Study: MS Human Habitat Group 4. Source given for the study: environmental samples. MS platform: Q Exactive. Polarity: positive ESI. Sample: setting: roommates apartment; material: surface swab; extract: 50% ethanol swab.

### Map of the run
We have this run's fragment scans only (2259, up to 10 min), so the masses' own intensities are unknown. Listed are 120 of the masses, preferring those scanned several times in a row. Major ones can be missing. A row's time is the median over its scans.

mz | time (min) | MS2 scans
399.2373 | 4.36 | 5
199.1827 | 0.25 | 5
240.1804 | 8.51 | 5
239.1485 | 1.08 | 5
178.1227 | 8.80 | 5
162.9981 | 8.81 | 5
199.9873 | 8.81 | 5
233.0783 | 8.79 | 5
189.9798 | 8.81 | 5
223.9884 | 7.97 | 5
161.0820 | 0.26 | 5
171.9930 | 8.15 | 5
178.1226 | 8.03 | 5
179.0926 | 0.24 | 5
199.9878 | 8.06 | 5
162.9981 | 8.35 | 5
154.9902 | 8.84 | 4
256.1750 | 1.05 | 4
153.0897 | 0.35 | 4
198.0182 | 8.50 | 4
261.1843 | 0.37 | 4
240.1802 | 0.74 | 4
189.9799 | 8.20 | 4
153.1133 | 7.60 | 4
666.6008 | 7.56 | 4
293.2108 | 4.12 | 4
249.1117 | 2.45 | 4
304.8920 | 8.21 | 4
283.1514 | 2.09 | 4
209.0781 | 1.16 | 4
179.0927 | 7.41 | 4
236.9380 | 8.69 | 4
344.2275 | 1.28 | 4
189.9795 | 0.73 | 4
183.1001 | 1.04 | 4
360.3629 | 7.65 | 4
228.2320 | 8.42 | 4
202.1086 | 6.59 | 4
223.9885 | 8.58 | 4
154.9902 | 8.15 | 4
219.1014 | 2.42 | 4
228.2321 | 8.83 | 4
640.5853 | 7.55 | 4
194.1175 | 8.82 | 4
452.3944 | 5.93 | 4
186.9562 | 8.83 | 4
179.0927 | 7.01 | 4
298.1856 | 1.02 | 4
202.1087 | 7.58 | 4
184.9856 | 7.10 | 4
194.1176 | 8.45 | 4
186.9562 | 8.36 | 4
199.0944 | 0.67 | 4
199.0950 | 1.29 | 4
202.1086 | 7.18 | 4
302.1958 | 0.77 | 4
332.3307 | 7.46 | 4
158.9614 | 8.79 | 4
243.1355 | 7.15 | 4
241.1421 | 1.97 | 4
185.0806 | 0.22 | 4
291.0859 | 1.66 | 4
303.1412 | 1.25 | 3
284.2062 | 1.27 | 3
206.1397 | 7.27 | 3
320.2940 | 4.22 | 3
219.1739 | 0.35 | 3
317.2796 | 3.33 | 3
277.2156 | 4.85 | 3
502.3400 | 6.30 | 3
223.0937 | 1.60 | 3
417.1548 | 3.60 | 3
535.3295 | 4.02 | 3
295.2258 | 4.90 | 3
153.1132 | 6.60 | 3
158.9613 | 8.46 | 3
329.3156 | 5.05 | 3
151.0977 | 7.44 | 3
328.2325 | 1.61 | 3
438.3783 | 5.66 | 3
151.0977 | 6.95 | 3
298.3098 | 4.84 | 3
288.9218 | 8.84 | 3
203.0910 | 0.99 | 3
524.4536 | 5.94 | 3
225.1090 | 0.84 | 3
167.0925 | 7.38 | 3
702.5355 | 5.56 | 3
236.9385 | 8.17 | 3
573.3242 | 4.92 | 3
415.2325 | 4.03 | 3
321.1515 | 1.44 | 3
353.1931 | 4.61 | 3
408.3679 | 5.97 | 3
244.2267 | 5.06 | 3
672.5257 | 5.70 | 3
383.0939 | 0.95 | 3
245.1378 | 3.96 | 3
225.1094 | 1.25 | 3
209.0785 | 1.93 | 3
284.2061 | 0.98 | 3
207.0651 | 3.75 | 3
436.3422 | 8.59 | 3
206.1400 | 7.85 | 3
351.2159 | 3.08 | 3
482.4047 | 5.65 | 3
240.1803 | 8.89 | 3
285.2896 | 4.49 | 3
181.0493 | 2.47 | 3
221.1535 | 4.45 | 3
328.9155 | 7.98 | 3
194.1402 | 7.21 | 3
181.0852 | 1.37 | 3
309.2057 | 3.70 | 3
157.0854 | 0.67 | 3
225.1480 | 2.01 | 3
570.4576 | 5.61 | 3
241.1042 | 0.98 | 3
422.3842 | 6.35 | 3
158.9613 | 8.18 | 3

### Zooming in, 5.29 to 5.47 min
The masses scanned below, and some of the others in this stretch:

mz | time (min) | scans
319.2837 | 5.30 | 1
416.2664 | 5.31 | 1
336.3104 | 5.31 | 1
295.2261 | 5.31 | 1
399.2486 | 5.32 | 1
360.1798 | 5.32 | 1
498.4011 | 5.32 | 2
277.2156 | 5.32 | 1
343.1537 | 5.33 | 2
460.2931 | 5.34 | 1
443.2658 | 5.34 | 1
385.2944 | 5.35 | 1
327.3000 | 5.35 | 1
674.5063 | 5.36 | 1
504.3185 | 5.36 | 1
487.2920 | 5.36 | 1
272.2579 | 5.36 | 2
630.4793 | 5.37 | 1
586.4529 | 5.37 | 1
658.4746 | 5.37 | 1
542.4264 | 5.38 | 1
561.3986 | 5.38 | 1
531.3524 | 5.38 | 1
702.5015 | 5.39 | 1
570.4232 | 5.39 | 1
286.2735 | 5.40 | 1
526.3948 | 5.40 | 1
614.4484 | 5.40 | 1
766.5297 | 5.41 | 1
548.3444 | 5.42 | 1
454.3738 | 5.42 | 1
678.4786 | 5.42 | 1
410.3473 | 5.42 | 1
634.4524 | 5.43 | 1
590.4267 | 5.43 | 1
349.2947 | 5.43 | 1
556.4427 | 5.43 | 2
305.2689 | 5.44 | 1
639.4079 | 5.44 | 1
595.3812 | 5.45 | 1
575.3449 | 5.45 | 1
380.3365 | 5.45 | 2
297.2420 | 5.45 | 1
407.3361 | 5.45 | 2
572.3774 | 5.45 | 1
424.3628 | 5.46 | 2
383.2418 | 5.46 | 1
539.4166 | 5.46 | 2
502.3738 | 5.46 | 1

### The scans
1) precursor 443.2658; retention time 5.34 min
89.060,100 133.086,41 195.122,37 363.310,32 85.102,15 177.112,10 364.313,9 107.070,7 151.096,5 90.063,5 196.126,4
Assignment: Likely CCCCCCCCCCCCOCCOCCOCCOCCOS(=O)(=O)O or a close isomer (C20H42O8S, [M+H]+). (p = 0.73).
Assigned peaks:
363.310 C20H43O5+ (loss of SO3)
195.122 C8H19O5+
177.112 C8H17O4+
151.096 C6H15O4+
133.086 C6H13O3+
107.070 C4H11O3+
89.060 C4H9O2+
85.102 C6H13+

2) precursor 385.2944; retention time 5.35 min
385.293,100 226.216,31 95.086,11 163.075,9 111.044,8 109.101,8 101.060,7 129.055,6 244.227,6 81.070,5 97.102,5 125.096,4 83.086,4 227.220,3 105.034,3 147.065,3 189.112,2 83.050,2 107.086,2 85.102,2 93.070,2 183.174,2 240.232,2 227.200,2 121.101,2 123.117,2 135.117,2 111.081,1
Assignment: Small ions: 129.055 C6H9O3+, 125.096 C8H13O+, 123.117 C9H15+, 121.101 C9H13+, 111.044 C6H7O2+, 109.101 C8H13+, 107.086 C8H11+, 101.060 C5H9O2+, 97.102 C7H13+, 95.086 C7H11+, 93.070 C7H9+, 85.102 C6H13+, 83.086 C6H11+, 83.050 C5H7O+, 81.070 C6H9+. No formula scored well. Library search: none.

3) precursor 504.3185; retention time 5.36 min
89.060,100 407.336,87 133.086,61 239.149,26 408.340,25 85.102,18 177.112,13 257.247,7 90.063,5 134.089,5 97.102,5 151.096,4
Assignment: Likely C12-alkyl-5-ethoxy-sulfate, CCCCCCCCCCCCOCCOCCOCCOCCOCCOS(=O)(=O)O or a close isomer (C22H46O9S, [M+NH4]+). (p = 0.74).
Assigned peaks:
407.336 C22H47O6+ (loss of H3NO3S)
257.247 C16H33O2+
239.149 C10H23O6+
177.112 C8H17O4+
151.096 C6H15O4+
133.086 C6H13O3+
97.102 C7H13+
89.060 C4H9O2+
85.102 C6H13+

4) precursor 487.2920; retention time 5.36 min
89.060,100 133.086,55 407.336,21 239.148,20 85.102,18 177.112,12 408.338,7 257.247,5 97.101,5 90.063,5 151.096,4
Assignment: Comes out with scan 3, and the two masses fit one molecule, C22H46O9S, as [M+NH4]+ there and [M+H]+ here. Tentatively C12-alkyl-5-ethoxy-sulfate, CCCCCCCCCCCCOCCOCCOCCOCCOCCOS(=O)(=O)O or a related isomer (C22H46O9S, [M+H]+). (p = 0.62).
Assigned peaks:
407.336 C22H47O6+ (loss of SO3)
257.247 C16H33O2+
239.148 C10H23O6+
177.112 C8H17O4+
151.096 C6H15O4+
133.086 C6H13O3+
97.101 C7H13+
89.060 C4H9O2+
85.102 C6H13+

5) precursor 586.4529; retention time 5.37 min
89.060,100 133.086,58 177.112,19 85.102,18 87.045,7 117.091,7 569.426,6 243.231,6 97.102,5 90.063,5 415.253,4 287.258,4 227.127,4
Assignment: Tentatively CCCCCCCCCCCOCCOCCOCCOCCOCCOCCOCCOCCOCCO or a related isomer (C29H60O10, [M+NH4]+). (p = 0.60). Class: Organooxygen compounds.
Assigned peaks:
569.426 C29H61O10+ (loss of NH3)
415.253 C18H39O10+ (loss of C11H25N)
287.258 C17H35O3+
227.127 C12H19O4+
177.112 C8H17O4+
133.086 C6H13O3+
117.091 C6H13O2+
97.102 C7H13+
89.060 C4H9O2+
87.045 C4H7O2+
85.102 C6H13+

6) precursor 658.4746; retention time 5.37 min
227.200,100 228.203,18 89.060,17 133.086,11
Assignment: Tentatively CCCCCCCCCCCC(=O)OCCOCCOCCOCCOCCOCCOCCOCCOCCOCCO or a related isomer (C32H64O12, [M+NH4]+). (p = 0.69).
Assigned peaks:
227.200 C14H27O2+
133.086 C6H13O3+
89.060 C4H9O2+

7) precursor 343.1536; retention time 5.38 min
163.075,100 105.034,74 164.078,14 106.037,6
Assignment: [M+H]+ of C20H22O5; best candidate, uncertain: Di(propylene glycol) dibenzoate, CC(COCC(C)OC(=O)c1ccccc1)OC(=O)c1ccccc1. (p = 0.61).
Structure candidates for C20H22O5 [M+H]+, most likely first:
0.61 Di(propylene glycol) dibenzoate, CC(COCC(C)OC(=O)c1ccccc1)OC(=O)c1ccccc1
0.11 2-(2-benzoyloxypropoxy)propyl benzoate, CC(COC(=O)c1ccccc1)OCC(C)OC(=O)c1ccccc1
0.10 3-(3-benzoyloxypropoxy)propyl benzoate, O=C(OCCCOCCCOC(=O)c1ccccc1)c1ccccc1
0.09 2-(1-benzoyloxypropan-2-yloxy)propyl benzoate, CC(COC(=O)c1ccccc1)OC(C)COC(=O)c1ccccc1
0.09 none of these
Assigned peaks:
163.075 C10H11O2+ (loss of C10H12O3)
105.034 C7H5O+

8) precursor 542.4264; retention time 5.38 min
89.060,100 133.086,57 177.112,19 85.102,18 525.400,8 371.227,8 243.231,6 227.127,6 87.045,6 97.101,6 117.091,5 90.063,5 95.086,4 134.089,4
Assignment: Tentatively CCCCCCCCCCCOCCOCCOCCOCCOCCOCCOCCOCCO or a related isomer (C27H56O9, [M+NH4]+). (p = 0.52).
Structure candidates for C27H56O9 [M+NH4]+, most likely first:
0.43 CCCCCCCCCCCOCCOCCOCCOCCOCCOCCOCCOCCO
0.57 none of these
Assigned peaks:
525.400 C27H57O9+ (loss of NH3)
371.227 C16H35O9+ (loss of C11H25N)
243.231 C15H31O2+
227.127 C12H19O4+
177.112 C8H17O4+
133.086 C6H13O3+
117.091 C6H13O2+
97.101 C7H13+
95.086 C7H11+
89.060 C4H9O2+
87.045 C4H7O2+
85.102 C6H13+

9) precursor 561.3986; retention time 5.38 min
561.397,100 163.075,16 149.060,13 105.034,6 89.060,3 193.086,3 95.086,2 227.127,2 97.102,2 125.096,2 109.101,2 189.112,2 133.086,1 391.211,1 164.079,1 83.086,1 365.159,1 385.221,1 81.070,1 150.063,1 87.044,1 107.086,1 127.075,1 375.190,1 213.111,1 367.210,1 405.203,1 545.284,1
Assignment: Ion C28H58NaO9+, likely [M+Na]+ of C28H58O9; structure open. This ion alone may not settle the call. (p = 0.86).
Assigned peaks:
561.397 C28H58NaO9+ precursor
193.086 C11H13O3+
189.112 C9H17O4+
163.075 C10H11O2+
149.060 C9H9O2+
133.086 C6H13O3+
127.075 C7H11O2+
125.096 C8H13O+
109.101 C8H13+
107.086 C8H11+
105.034 C7H5O+
97.102 C7H13+
95.086 C7H11+
89.060 C4H9O2+
87.044 C4H7O2+
83.086 C6H11+
81.070 C6H9+

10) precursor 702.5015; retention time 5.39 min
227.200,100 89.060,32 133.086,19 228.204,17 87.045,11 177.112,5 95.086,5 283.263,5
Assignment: Likely CCCCCCCCCCCC(=O)OCCOCCOCCOCCOCCOCCOCCOCCOCCOCCOCCO or a close isomer (C34H68O13, [M+NH4]+). (p = 0.72). Class: Fatty Acyls.
Assigned peaks:
283.263 C18H35O2+
227.200 C14H27O2+
177.112 C8H17O4+
133.086 C6H13O3+
95.086 C7H11+
89.060 C4H9O2+
87.045 C4H7O2+

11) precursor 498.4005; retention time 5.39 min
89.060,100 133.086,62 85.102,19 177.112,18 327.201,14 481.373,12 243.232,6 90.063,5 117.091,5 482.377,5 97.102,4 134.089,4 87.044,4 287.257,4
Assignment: Tentatively CCCCCCCCCCCOCCOCCOCCOCCOCCOCCOCCO or a related isomer (C25H52O8, [M+NH4]+). (p = 0.56).
Assigned peaks:
481.373 C25H53O8+ (loss of NH3)
327.201 C14H31O8+ (loss of C11H25N)
243.232 C15H31O2+
177.112 C8H17O4+
133.086 C6H13O3+
117.091 C6H13O2+
97.102 C7H13+
89.060 C4H9O2+
87.044 C4H7O2+
85.102 C6H13+

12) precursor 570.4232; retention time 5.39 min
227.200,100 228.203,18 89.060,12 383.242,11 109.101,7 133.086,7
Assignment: Likely CCCCCCCCCCCC(=O)OCCOCCOCCOCCOCCOCCOCCOCCO or a close isomer (C28H56O10, [M+NH4]+). (p = 0.75).
Assigned peaks:
227.200 C14H27O2+
133.086 C6H13O3+
109.101 C8H13+
89.060 C4H9O2+

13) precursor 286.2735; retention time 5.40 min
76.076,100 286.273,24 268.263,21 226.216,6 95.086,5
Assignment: Tentatively N-(2-hydroxypropyl)tetradecanamide, CCCCCCCCCCCCCC(=O)NCC(C)O or a related isomer (C17H35NO2, [M+H]+). (p = 0.63).
Assigned peaks:
286.273 C17H36NO2+ precursor
268.263 C17H34NO+ (loss of H2O)
226.216 C14H28NO+ (loss of C3H8O)
95.086 C7H11+
76.076 C3H10NO+

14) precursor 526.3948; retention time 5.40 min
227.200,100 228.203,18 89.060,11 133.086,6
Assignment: Tentatively CCCCCCCCCCCC(=O)OCCOCCOCCOCCOCCOCCOCCO or a related isomer (C26H52O9, [M+NH4]+). (p = 0.68).
Assigned peaks:
227.200 C14H27O2+
133.086 C6H13O3+
89.060 C4H9O2+

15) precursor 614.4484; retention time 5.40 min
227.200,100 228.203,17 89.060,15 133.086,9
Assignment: Tentatively CCCCCCCCCCCC(=O)OCCOCCOCCOCCOCCOCCOCCOCCOCCO or a related isomer (C30H60O11, [M+NH4]+). (p = 0.61).
Assigned peaks:
227.200 C14H27O2+
133.086 C6H13O3+
89.060 C4H9O2+

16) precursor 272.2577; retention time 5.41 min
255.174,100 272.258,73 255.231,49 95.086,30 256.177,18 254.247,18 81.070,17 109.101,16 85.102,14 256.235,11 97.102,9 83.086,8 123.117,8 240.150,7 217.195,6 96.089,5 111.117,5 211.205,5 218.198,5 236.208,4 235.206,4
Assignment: Ion formula C16H34NO2+; adduct and structure open. This scan alone may not settle the call.

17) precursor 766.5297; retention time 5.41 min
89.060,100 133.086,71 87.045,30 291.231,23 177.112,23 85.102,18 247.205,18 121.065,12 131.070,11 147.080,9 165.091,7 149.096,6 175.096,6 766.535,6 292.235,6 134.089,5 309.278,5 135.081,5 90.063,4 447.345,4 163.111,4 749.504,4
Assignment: Tentatively CCCCCCCCCc1ccc(OCCOCCOCCOCCOCCOCCOCCOCCOCCOCCOCCOCCO)cc1 or a related isomer (C39H72O13, [M+NH4]+). (p = 0.52).
Structure candidates for C39H72O13 [M+NH4]+, most likely first:
0.33 CCCCCCCCCc1ccc(OCCOCCOCCOCCOCCOCCOCCOCCOCCOCCOCCOCCO)cc1
0.04 CCCCCCC(C)(C)c1ccc(OCCOCCOCCOCCOCCOCCOCCOCCOCCOCCOCCOCCO)cc1
0.63 none of these
Assigned peaks:
766.535 C39H76NO13+ precursor
749.504 C39H73O13+ (loss of NH3)
309.278 C20H37O2+
291.231 C19H31O2+
247.205 C17H27O+
177.112 C8H17O4+
175.096 C8H15O4+
165.091 C10H13O2+
163.111 C11H15O+
149.096 C10H13O+
147.080 C10H11O+
135.081 C9H11O+
133.086 C6H13O3+
131.070 C6H11O3+
121.065 C8H9O+
89.060 C4H9O2+
87.045 C4H7O2+
85.102 C6H13+

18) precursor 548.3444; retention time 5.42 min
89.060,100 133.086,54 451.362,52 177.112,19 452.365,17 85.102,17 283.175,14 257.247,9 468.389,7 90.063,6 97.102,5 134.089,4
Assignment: Tentatively CCCCCCCCCCCCOCCOCCOCCOCCOCCOCCOS(=O)(=O)O or a related isomer (C24H50O10S, [M+NH4]+). (p = 0.70).
Assigned peaks:
451.362 C24H51O7+ (loss of H3NO3S)
283.175 C12H27O7+
257.247 C16H33O2+
177.112 C8H17O4+
133.086 C6H13O3+
97.102 C7H13+
89.060 C4H9O2+
85.102 C6H13+

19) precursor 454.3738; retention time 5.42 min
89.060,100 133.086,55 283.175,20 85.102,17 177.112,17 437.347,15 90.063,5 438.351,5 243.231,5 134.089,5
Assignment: Tentatively CCCCCCCCCCCOCCOCCOCCOCCOCCOCCO or a related isomer (C23H48O7, [M+NH4]+). (p = 0.66). Class: Organooxygen compounds.
Assigned peaks:
437.347 C23H49O7+ (loss of NH3)
283.175 C12H27O7+ (loss of C11H25N)
243.231 C15H31O2+
177.112 C8H17O4+
133.086 C6H13O3+
89.060 C4H9O2+
85.102 C6H13+

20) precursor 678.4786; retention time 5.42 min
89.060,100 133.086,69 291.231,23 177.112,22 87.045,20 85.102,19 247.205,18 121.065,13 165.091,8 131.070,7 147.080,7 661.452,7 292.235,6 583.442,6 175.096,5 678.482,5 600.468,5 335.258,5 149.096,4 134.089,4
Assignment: Tentatively CCCCCCCCCc1ccc(OCCOCCOCCOCCOCCOCCOCCOCCOCCOCCO)cc1 or a related isomer (C35H64O11, [M+NH4]+). (p = 0.52). Class: Phenol ethers.
Structure candidates for C35H64O11 [M+NH4]+, most likely first:
0.18 CCCCCCCCCc1ccc(OCCOCCOCCOCCOCCOCCOCCOCCOCCOCCO)cc1
0.14 CCCCCCC(C)(C)c1ccc(OCCOCCOCCOCCOCCOCCOCCOCCOCCOCCO)cc1
0.06 CC(C)CC(C)CC(C)c1ccc(OCCOCCOCCOCCOCCOCCOCCOCCOCCOCCO)cc1
0.62 none of these
Assigned peaks:
678.482 C35H68NO11+ precursor
661.452 C35H65O11+ (loss of NH3)
583.442 C30H63O10+ (loss of C5H5NO)
335.258 C21H35O3+
291.231 C19H31O2+
247.205 C17H27O+
177.112 C8H17O4+
175.096 C8H15O4+
165.091 C10H13O2+
149.096 C10H13O+
147.080 C10H11O+
133.086 C6H13O3+
131.070 C6H11O3+
121.065 C8H9O+
89.060 C4H9O2+
87.045 C4H7O2+
85.102 C6H13+

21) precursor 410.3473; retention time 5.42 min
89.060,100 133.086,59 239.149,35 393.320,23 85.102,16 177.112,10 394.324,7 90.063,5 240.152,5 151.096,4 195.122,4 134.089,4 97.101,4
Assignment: Tentatively 2-[2-[2-[2-(2-undecoxyethoxy)ethoxy]ethoxy]ethoxy]ethanol, CCCCCCCCCCCOCCOCCOCCOCCOCCO or a related isomer (C21H44O6, [M+NH4]+). (p = 0.65).
Assigned peaks:
239.149 C10H23O6+ (loss of C11H25N)
195.122 C8H19O5+
151.096 C6H15O4+
97.101 C7H13+
85.102 C6H13+

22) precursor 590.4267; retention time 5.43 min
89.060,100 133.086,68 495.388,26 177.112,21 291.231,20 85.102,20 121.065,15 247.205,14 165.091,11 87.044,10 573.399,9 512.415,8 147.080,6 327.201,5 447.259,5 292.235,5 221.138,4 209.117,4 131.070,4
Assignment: Tentatively CCCCCCCCCc1ccc(OCCOCCOCCOCCOCCOCCOCCOCCO)cc1 or a related isomer (C31H56O9, [M+NH4]+). (p = 0.51). Class: Phenol ethers.
Structure candidates for C31H56O9 [M+NH4]+, most likely first:
0.34 CCCCCCCCCc1ccc(OCCOCCOCCOCCOCCOCCOCCOCCO)cc1
0.07 CCCCCCCCCc1ccccc1OCCOCCOCCOCCOCCOCCOCCOCCO
0.04 CCCCCCC(C)(C)c1ccc(OCCOCCOCCOCCOCCOCCOCCOCCO)cc1
0.55 none of these
Assigned peaks:
573.399 C31H57O9+ (loss of NH3)
495.388 C26H55O8+ (loss of C5H5NO)
447.259 C22H39O9+ (loss of C9H21N)
327.201 C14H31O8+
291.231 C19H31O2+
247.205 C17H27O+
209.117 C12H17O3+
165.091 C10H13O2+
147.080 C10H11O+
131.070 C6H11O3+
121.065 C8H9O+
87.044 C4H7O2+
85.102 C6H13+

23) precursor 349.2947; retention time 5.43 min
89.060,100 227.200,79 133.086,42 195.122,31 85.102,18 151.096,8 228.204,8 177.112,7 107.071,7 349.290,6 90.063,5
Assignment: Tentatively 2-[2-[2-(2-undecoxyethoxy)ethoxy]ethoxy]ethanol, CCCCCCCCCCCOCCOCCOCCOCCO or a related isomer (C19H40O5, [M+H]+). (p = 0.55).
Assigned peaks:
195.122 C8H19O5+ (loss of C11H22)
151.096 C6H15O4+ (loss of C13H26O)
107.071 C4H11O3+
85.102 C6H13+

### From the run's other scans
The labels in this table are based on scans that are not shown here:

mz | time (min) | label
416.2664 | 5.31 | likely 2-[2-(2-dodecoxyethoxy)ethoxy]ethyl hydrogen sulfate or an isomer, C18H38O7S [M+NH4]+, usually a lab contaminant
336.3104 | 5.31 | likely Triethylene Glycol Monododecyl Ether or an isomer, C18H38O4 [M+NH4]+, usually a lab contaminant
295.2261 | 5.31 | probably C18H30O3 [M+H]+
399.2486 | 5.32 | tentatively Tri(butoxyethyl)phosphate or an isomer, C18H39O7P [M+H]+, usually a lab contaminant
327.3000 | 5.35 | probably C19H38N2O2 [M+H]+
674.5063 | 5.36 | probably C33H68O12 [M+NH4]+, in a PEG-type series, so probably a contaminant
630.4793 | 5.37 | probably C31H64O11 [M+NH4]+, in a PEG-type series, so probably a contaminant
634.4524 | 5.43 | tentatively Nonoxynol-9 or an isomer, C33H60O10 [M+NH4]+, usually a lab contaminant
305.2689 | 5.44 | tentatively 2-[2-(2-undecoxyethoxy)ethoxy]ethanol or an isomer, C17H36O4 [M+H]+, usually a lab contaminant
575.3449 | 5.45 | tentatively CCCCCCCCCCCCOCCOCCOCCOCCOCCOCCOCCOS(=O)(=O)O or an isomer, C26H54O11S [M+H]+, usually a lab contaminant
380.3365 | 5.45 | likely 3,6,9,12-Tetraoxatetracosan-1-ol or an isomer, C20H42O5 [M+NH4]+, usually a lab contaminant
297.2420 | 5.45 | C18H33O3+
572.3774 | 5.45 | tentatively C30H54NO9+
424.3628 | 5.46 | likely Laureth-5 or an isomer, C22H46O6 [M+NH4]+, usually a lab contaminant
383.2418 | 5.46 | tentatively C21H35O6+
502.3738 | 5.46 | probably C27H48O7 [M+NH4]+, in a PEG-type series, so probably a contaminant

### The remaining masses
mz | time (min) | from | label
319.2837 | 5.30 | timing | probably [M+H]+ of the molecule that gives 336.3104 (likely Triethylene Glycol Monododecyl Ether or an isomer), usually a lab contaminant
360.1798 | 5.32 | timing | probably [M+NH4]+ of the molecule that gives 343.1537 (tentatively Di(propylene glycol) dibenzoate), usually a lab contaminant
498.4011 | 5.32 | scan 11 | tentatively CCCCCCCCCCCOCCOCCOCCOCCOCCOCCOCCO or an isomer, C25H52O8 [M+NH4]+, usually a lab contaminant
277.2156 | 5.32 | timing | probably [M+H-H2O]+ of the molecule that gives 295.2261 (C18H30O3)
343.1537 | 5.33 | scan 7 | tentatively Di(propylene glycol) dibenzoate, C20H22O5 [M+H]+, usually a lab contaminant
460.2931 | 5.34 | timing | probably [M+NH4]+ of the molecule that gives 443.2658 (likely CCCCCCCCCCCCOCCOCCOCCOCCOS(=O)(=O)O or an isomer), usually a lab contaminant
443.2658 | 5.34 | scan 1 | likely CCCCCCCCCCCCOCCOCCOCCOCCOS(=O)(=O)O or an isomer, C20H42O8S [M+H]+, usually a lab contaminant
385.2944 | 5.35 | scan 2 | unlabelled
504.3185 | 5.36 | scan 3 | likely C12-alkyl-5-ethoxy-sulfate or an isomer, C22H46O9S [M+NH4]+, usually a lab contaminant
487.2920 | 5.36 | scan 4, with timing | probably [M+H]+ of the molecule that gives 504.3185 (likely C12-alkyl-5-ethoxy-sulfate or an isomer), usually a lab contaminant
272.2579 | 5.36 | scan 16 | probably C16H34NO2+
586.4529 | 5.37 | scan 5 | tentatively CCCCCCCCCCCOCCOCCOCCOCCOCCOCCOCCOCCOCCO or an isomer, C29H60O10 [M+NH4]+, usually a lab contaminant
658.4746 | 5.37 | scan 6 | tentatively CCCCCCCCCCCC(=O)OCCOCCOCCOCCOCCOCCOCCOCCOCCOCCO or an isomer, C32H64O12 [M+NH4]+, usually a lab contaminant
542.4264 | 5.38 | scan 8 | tentatively CCCCCCCCCCCOCCOCCOCCOCCOCCOCCOCCOCCO or an isomer, C27H56O9 [M+NH4]+, usually a lab contaminant
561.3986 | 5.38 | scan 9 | probably C28H58O9 [M+Na]+
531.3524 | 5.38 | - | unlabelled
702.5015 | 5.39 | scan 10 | likely CCCCCCCCCCCC(=O)OCCOCCOCCOCCOCCOCCOCCOCCOCCOCCOCCO or an isomer, C34H68O13 [M+NH4]+, usually a lab contaminant
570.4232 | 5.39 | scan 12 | likely CCCCCCCCCCCC(=O)OCCOCCOCCOCCOCCOCCOCCOCCO or an isomer, C28H56O10 [M+NH4]+, usually a lab contaminant
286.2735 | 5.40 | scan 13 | tentatively N-(2-hydroxypropyl)tetradecanamide or an isomer, C17H35NO2 [M+H]+, usually a lab contaminant
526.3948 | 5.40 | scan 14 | tentatively CCCCCCCCCCCC(=O)OCCOCCOCCOCCOCCOCCOCCO or an isomer, C26H52O9 [M+NH4]+, usually a lab contaminant
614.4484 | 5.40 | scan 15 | tentatively CCCCCCCCCCCC(=O)OCCOCCOCCOCCOCCOCCOCCOCCOCCO or an isomer, C30H60O11 [M+NH4]+, usually a lab contaminant
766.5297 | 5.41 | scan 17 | tentatively CCCCCCCCCc1ccc(OCCOCCOCCOCCOCCOCCOCCOCCOCCOCCOCCOCCO)cc1 or an isomer, C39H72O13 [M+NH4]+, usually a lab contaminant
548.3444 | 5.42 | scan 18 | tentatively CCCCCCCCCCCCOCCOCCOCCOCCOCCOCCOS(=O)(=O)O or an isomer, C24H50O10S [M+NH4]+, usually a lab contaminant
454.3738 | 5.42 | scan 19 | tentatively CCCCCCCCCCCOCCOCCOCCOCCOCCOCCO or an isomer, C23H48O7 [M+NH4]+, usually a lab contaminant
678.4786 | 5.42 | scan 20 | tentatively CCCCCCCCCc1ccc(OCCOCCOCCOCCOCCOCCOCCOCCOCCOCCO)cc1 or an isomer, C35H64O11 [M+NH4]+, usually a lab contaminant
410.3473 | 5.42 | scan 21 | tentatively 2-[2-[2-[2-(2-undecoxyethoxy)ethoxy]ethoxy]ethoxy]ethanol or an isomer, C21H44O6 [M+NH4]+, usually a lab contaminant
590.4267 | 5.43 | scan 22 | tentatively CCCCCCCCCc1ccc(OCCOCCOCCOCCOCCOCCOCCOCCO)cc1 or an isomer, C31H56O9 [M+NH4]+, usually a lab contaminant
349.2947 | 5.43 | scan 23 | tentatively 2-[2-[2-(2-undecoxyethoxy)ethoxy]ethoxy]ethanol or an isomer, C19H40O5 [M+H]+, usually a lab contaminant
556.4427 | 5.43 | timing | probably [M+NH4]+ of the molecule that gives 561.3986 (C28H58O9)
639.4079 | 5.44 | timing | probably [M+Na]+ of the molecule that gives 634.4524 (tentatively Nonoxynol-9 or an isomer), usually a lab contaminant
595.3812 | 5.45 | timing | probably [M+Na]+ of the molecule that gives 590.4267 (tentatively CCCCCCCCCc1ccc(OCCOCCOCCOCCOCCOCCOCCOCCO)cc1 or an isomer), usually a lab contaminant
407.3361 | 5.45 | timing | probably [M+H]+ of the molecule that gives 424.3628 (likely Laureth-5 or an isomer), usually a lab contaminant
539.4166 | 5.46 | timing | probably [M+H]+ of the molecule that gives 561.3986 (C28H58O9)

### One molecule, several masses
- At 5.31 min, 2 masses probably come from one molecule, likely Triethylene Glycol Monododecyl Ether or an isomer (C18H38O4), usually a lab contaminant: 336.3104 [M+NH4]+ and 319.2837 [M+H]+.
- At 5.31 min, 2 masses probably come from one molecule, C18H30O3: 295.2261 [M+H]+ and 277.2156 [M+H-H2O]+.
- At 5.33 min, 2 masses probably come from one molecule, tentatively Di(propylene glycol) dibenzoate (C20H22O5), usually a lab contaminant: 343.1537 [M+H]+ and 360.1798 [M+NH4]+.
- At 5.34 min, 2 masses probably come from one molecule, likely CCCCCCCCCCCCOCCOCCOCCOCCOS(=O)(=O)O or an isomer (C20H42O8S), usually a lab contaminant: 443.2658 [M+H]+ and 460.2931 [M+NH4]+.
- At 5.36 min, 2 masses probably come from one molecule, likely C12-alkyl-5-ethoxy-sulfate or an isomer (C22H46O9S), usually a lab contaminant: 504.3185 [M+NH4]+ and 487.2920 [M+H]+.
- At 5.38 min, 3 masses probably come from one molecule, C28H58O9: 561.3986 [M+Na]+, 539.4166 [M+H]+ and 556.4427 [M+NH4]+.
- At 5.43 min, 2 masses probably come from one molecule, tentatively Nonoxynol-9 or an isomer (C33H60O10), usually a lab contaminant: 634.4524 [M+NH4]+ and 639.4079 [M+Na]+.
- At 5.43 min, 2 masses probably come from one molecule, tentatively CCCCCCCCCc1ccc(OCCOCCOCCOCCOCCOCCOCCOCCO)cc1 or an isomer (C31H56O9), usually a lab contaminant: 590.4267 [M+NH4]+ and 595.3812 [M+Na]+.
- At 5.46 min, 2 masses probably come from one molecule, likely Laureth-5 or an isomer (C22H46O6), usually a lab contaminant: 424.3628 [M+NH4]+ and 407.3361 [M+H]+.